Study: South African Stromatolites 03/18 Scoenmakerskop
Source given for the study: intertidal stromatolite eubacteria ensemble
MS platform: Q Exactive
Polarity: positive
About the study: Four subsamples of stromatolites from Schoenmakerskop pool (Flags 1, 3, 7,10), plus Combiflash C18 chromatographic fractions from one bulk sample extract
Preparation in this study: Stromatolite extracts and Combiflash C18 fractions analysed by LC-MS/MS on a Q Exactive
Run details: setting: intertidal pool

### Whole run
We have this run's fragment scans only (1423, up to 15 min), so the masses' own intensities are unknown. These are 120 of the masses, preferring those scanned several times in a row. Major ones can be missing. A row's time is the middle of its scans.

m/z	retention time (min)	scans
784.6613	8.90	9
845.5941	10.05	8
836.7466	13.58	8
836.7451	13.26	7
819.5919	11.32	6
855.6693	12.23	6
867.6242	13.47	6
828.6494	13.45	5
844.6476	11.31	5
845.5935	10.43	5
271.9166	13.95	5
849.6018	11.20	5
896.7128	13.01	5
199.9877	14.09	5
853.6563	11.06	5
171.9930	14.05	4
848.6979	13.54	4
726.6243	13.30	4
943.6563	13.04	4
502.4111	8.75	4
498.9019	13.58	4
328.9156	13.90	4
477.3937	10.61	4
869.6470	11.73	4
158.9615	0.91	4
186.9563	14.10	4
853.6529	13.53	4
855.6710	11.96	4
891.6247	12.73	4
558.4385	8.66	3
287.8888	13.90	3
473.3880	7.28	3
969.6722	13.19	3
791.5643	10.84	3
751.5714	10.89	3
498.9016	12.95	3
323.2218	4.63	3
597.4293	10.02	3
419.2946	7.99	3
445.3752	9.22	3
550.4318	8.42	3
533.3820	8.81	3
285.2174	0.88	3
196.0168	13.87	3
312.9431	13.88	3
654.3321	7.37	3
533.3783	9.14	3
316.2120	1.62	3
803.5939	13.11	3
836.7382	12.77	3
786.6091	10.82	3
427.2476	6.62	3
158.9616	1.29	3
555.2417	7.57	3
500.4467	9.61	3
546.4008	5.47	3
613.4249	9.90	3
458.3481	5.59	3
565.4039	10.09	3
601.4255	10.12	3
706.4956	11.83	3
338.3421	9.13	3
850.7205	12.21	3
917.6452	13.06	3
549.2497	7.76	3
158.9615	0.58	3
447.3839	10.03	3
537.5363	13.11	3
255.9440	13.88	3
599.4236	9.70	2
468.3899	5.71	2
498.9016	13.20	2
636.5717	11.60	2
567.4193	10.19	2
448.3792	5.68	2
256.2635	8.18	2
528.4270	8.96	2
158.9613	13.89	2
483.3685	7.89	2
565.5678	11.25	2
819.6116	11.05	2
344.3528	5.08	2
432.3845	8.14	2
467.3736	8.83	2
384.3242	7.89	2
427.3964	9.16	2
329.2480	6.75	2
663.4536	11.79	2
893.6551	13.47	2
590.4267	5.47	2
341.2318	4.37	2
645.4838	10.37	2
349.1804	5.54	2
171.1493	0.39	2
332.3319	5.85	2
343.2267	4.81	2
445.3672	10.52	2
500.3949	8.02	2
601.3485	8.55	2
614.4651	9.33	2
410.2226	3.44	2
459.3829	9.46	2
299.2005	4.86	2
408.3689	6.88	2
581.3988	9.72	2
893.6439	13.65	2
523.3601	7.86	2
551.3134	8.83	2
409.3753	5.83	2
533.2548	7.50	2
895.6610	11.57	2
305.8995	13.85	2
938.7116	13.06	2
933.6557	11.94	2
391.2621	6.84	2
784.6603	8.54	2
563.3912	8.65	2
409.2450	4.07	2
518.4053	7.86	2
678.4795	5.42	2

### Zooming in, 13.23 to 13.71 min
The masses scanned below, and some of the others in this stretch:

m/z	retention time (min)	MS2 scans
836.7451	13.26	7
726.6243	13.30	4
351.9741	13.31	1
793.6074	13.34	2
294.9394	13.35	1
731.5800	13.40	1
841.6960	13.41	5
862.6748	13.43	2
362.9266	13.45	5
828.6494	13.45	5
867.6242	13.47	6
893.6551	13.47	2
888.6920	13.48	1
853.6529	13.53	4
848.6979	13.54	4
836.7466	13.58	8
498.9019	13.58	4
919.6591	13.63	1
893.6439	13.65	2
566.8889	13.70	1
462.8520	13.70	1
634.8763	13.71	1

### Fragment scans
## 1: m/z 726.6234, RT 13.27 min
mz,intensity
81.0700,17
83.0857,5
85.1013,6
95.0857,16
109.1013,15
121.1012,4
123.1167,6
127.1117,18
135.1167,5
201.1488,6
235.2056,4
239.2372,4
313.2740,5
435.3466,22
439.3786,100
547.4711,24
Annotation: Tentative composition C43H84NO7+.
Annotated peaks: 81.0700 = C6H9+; 83.0857 = C6H11+; 85.1013 = C6H13+; 95.0857 = C7H11+; 109.1013 = C8H13+; 121.1012 = C9H13+; 123.1167 = C9H15+; 127.1117 = C8H15O+; 135.1167 = C10H15+; 201.1488 = C11H21O3+; 235.2056 = C16H27O+; 239.2372 = C16H31O+; 313.2740 = C19H37O3+; 439.3786 = C27H51O4+

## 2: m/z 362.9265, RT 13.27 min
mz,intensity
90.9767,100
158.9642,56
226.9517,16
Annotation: Likely salt cluster ion. Confidence 0.94.

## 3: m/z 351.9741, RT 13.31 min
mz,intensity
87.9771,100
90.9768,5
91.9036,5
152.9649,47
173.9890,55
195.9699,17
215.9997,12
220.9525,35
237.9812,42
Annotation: Likely inorganic or metal-containing ion. Confidence 0.80.

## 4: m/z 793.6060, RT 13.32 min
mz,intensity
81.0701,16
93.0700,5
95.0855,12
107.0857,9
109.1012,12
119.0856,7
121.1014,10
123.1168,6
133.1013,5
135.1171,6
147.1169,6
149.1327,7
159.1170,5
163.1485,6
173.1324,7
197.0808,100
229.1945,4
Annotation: By mass alone: 173.1324 C13H17+, 163.1485 C12H19+, 159.1170 C12H15+, 149.1327 C11H17+, 147.1169 C11H15+, 135.1171 C10H15+, 133.1013 C10H13+, 123.1168 C9H15+, 121.1014 C9H13+, 119.0856 C9H11+, 109.1012 C8H13+, 107.0857 C8H11+, 95.0855 C7H11+, 81.0701 C6H9+.

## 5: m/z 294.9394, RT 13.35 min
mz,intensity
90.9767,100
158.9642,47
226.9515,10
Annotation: Likely salt cluster ion. Confidence 0.80.

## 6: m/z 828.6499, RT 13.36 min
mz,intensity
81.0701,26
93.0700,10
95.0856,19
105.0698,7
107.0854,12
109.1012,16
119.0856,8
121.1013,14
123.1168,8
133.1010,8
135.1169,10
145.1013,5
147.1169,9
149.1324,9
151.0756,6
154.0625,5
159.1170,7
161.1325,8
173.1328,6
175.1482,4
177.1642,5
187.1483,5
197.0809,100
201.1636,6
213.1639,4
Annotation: Tentative composition C54H86NO5+. Confidence 0.74.
Annotated peaks: 81.0701 = C6H9+; 93.0700 = C7H9+; 95.0856 = C7H11+; 105.0698 = C8H9+; 107.0854 = C8H11+; 109.1012 = C8H13+; 119.0856 = C9H11+; 121.1013 = C9H13+; 123.1168 = C9H15+; 133.1010 = C10H13+; 135.1169 = C10H15+; 145.1013 = C11H13+; 147.1169 = C11H15+; 149.1324 = C11H17+; 151.0756 = C9H11O2+; 159.1170 = C12H15+; 161.1325 = C12H17+; 173.1328 = C13H17+; 175.1482 = C13H19+; 177.1642 = C13H21+; 187.1483 = C14H19+; 197.0809 = C10H13O4+; 201.1636 = C15H21+; 213.1639 = C16H21+

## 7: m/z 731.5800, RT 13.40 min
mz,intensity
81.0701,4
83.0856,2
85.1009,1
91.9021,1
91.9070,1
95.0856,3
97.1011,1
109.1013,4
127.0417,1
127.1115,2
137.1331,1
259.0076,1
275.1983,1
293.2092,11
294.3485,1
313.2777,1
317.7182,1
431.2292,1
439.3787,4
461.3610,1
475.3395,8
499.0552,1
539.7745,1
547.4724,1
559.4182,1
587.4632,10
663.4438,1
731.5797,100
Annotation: Tentative composition C43H80NaO7+.
Annotated peaks: 81.0701 = C6H9+; 83.0856 = C6H11+; 85.1009 = C6H13+; 95.0856 = C7H11+; 97.1011 = C7H13+; 109.1013 = C8H13+; 127.1115 = C8H15O+; 137.1331 = C10H17+; 275.1983 = C16H28NaO2+; 293.2092 = C16H30NaO3+; 439.3787 = C27H51O4+; 475.3395 = C27H48NaO5+; 587.4632 = C35H64NaO5+; 731.5797 = precursor

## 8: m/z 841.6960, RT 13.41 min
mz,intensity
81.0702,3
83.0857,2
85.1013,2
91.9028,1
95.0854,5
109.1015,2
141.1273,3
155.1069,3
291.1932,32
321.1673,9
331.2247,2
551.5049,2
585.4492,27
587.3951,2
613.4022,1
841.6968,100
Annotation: By mass alone: 155.1069 C9H15O2+, 141.1273 C9H17O+, 109.1015 C8H13+, 95.0854 C7H11+, 85.1013 C6H13+, 83.0857 C6H11+, 81.0702 C6H9+.

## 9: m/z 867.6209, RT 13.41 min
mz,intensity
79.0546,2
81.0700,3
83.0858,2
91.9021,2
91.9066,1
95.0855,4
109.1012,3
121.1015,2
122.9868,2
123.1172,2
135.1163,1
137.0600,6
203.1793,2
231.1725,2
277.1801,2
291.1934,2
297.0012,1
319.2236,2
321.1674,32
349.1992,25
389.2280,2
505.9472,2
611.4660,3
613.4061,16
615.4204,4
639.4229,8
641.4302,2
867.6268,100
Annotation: By mass alone: 123.1172 C9H15+, 121.1015 C9H13+, 109.1012 C8H13+, 95.0855 C7H11+, 83.0858 C6H11+, 81.0700 C6H9+, 79.0546 C6H7+.

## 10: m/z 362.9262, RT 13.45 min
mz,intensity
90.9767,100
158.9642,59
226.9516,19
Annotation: Likely salt cluster ion. Confidence 0.80.

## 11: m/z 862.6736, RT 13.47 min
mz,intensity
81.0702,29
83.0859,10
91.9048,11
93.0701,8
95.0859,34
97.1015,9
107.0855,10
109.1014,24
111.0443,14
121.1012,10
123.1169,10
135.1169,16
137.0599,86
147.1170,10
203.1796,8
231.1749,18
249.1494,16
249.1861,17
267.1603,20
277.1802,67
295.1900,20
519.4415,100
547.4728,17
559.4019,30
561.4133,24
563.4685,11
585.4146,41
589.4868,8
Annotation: By mass alone: 147.1170 C11H15+, 135.1169 C10H15+, 123.1169 C9H15+, 121.1012 C9H13+, 111.0443 C6H7O2+, 109.1014 C8H13+, 107.0855 C8H11+, 97.1015 C7H13+, 95.0859 C7H11+, 93.0701 C7H9+, 83.0859 C6H11+, 81.0702 C6H9+.

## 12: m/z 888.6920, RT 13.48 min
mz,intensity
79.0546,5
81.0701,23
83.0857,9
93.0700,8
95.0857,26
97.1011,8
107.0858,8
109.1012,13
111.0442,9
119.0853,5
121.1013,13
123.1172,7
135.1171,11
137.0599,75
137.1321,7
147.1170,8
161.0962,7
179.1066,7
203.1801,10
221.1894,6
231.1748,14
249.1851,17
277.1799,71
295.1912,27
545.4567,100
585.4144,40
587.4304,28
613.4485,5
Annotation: By mass alone: 147.1170 C11H15+, 137.1321 C10H17+, 135.1171 C10H15+, 123.1172 C9H15+, 121.1013 C9H13+, 119.0853 C9H11+, 111.0442 C6H7O2+, 109.1012 C8H13+, 107.0858 C8H11+, 97.1011 C7H13+, 95.0857 C7H11+, 93.0700 C7H9+, 83.0857 C6H11+, 81.0701 C6H9+.

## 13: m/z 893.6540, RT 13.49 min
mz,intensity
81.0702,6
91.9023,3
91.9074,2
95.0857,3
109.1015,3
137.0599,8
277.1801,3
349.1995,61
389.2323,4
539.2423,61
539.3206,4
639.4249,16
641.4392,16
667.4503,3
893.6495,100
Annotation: By mass alone: 95.0857 C7H11+, 81.0702 C6H9+.

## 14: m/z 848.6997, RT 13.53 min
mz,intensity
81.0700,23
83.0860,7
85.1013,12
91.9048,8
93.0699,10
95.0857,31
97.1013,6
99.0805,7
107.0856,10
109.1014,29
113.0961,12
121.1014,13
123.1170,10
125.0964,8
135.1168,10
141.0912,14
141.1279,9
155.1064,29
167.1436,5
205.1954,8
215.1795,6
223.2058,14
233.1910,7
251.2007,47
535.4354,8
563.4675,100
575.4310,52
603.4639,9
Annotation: Tentative composition C51H94NO8+.
Annotated peaks: 81.0700 = C6H9+; 83.0860 = C6H11+; 85.1013 = C6H13+; 93.0699 = C7H9+; 95.0857 = C7H11+; 97.1013 = C7H13+; 99.0805 = C6H11O+; 107.0856 = C8H11+; 109.1014 = C8H13+; 113.0961 = C7H13O+; 121.1014 = C9H13+; 123.1170 = C9H15+; 125.0964 = C8H13O+; 135.1168 = C10H15+; 141.0912 = C8H13O2+; 141.1279 = C9H17O+; 155.1064 = C9H15O2+; 167.1436 = C11H19O+; 205.1954 = C15H25+; 215.1795 = C16H23+; 223.2058 = C15H27O+; 233.1910 = C16H25O+; 251.2007 = C16H27O2+; 535.4354 = C33H59O5+; 563.4675 = C35H63O5+; 575.4310 = C35H59O6+; 603.4639 = C37H63O6+

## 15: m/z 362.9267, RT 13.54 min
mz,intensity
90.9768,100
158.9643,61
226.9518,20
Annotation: Likely salt cluster ion. Confidence 0.80.

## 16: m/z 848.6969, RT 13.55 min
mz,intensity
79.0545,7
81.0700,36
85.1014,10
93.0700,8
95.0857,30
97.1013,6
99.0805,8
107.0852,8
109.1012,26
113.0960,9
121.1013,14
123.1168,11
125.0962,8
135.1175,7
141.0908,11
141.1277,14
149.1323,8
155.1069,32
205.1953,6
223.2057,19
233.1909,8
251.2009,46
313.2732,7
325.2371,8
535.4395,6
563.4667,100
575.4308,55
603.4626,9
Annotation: Tentative composition C51H94NO8+.
Annotated peaks: 79.0545 = C6H7+; 81.0700 = C6H9+; 85.1014 = C6H13+; 93.0700 = C7H9+; 95.0857 = C7H11+; 97.1013 = C7H13+; 99.0805 = C6H11O+; 107.0852 = C8H11+; 109.1012 = C8H13+; 113.0960 = C7H13O+; 121.1013 = C9H13+; 123.1168 = C9H15+; 125.0962 = C8H13O+; 135.1175 = C10H15+; 141.0908 = C8H13O2+; 141.1277 = C9H17O+; 149.1323 = C11H17+; 155.1069 = C9H15O2+; 205.1953 = C15H25+; 223.2057 = C15H27O+; 233.1909 = C16H25O+; 251.2009 = C16H27O2+; 313.2732 = C19H37O3+; 325.2371 = C19H33O4+; 563.4667 = C35H63O5+; 575.4308 = C35H59O6+; 603.4626 = C37H63O6+

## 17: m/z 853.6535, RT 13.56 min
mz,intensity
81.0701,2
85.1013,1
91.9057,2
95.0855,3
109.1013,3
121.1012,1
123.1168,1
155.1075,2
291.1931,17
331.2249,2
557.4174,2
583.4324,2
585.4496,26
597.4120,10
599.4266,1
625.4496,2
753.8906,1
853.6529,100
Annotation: Tentative composition C51H90NaO8+.
Annotated peaks: 81.0701 = C6H9+; 85.1013 = C6H13+; 95.0855 = C7H11+; 109.1013 = C8H13+; 121.1012 = C9H13+; 123.1168 = C9H15+; 155.1075 = C9H15O2+; 291.1931 = C16H28NaO3+; 331.2249 = C19H32NaO3+; 557.4174 = C33H58NaO5+; 583.4324 = C35H60NaO5+; 597.4120 = C35H58NaO6+; 599.4266 = C35H60NaO6+; 853.6529 = precursor

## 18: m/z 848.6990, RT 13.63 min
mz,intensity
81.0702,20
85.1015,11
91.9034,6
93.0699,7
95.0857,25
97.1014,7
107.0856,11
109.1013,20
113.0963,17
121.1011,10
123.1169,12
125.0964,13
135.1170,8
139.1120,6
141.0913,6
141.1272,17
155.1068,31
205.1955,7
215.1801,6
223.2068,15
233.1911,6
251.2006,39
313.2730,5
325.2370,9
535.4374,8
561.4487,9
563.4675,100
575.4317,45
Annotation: Tentative composition C51H94NO8+.
Annotated peaks: 81.0702 = C6H9+; 85.1015 = C6H13+; 93.0699 = C7H9+; 95.0857 = C7H11+; 97.1014 = C7H13+; 107.0856 = C8H11+; 109.1013 = C8H13+; 113.0963 = C7H13O+; 121.1011 = C9H13+; 123.1169 = C9H15+; 125.0964 = C8H13O+; 135.1170 = C10H15+; 139.1120 = C9H15O+; 141.0913 = C8H13O2+; 141.1272 = C9H17O+; 155.1068 = C9H15O2+; 205.1955 = C15H25+; 215.1801 = C16H23+; 223.2068 = C15H27O+; 233.1911 = C16H25O+; 251.2006 = C16H27O2+; 313.2730 = C19H37O3+; 325.2370 = C19H33O4+; 535.4374 = C33H59O5+; 563.4675 = C35H63O5+; 575.4317 = C35H59O6+

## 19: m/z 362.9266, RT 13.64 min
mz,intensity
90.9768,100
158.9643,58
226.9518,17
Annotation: Likely salt cluster ion. Confidence 0.94.

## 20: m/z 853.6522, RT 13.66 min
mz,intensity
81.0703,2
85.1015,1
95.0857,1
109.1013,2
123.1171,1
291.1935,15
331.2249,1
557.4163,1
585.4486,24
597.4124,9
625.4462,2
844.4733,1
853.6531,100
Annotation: Tentative composition C51H90NaO8+.
Annotated peaks: 81.0703 = C6H9+; 85.1015 = C6H13+; 95.0857 = C7H11+; 109.1013 = C8H13+; 123.1171 = C9H15+; 291.1935 = C16H28NaO3+; 331.2249 = C19H32NaO3+; 557.4163 = C33H58NaO5+; 585.4486 = C35H62NaO5+; 597.4124 = C35H58NaO6+; 625.4462 = C37H62NaO6+; 853.6531 = precursor

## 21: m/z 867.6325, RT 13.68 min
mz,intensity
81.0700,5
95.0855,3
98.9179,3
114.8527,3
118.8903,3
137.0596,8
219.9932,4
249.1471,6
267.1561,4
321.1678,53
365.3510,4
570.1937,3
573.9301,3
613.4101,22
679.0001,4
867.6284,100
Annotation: By mass alone: 95.0855 C7H11+, 81.0700 C6H9+.

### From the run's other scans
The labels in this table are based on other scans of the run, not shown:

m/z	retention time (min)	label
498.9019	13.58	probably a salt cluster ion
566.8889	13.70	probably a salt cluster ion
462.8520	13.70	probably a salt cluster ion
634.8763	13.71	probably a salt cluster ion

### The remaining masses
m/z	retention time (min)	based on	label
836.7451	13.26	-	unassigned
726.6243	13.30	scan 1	tentatively C43H84NO7+
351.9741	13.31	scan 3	probably an inorganic or metal-containing ion
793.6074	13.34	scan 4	unassigned
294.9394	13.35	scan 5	probably a salt cluster ion
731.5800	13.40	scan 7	tentatively C43H80NaO7+
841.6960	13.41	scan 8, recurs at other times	unassigned (perhaps background, or a peak's tail)
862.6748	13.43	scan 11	unassigned
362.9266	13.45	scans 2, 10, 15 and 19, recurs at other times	probably a salt cluster ion (perhaps background, or a peak's tail)
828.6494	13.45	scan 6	tentatively C54H86NO5+
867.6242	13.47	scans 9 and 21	unassigned
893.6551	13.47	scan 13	unassigned
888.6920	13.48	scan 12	unassigned
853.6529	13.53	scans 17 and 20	tentatively C51H90NaO8+
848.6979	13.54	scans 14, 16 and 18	tentatively C51H94NO8+
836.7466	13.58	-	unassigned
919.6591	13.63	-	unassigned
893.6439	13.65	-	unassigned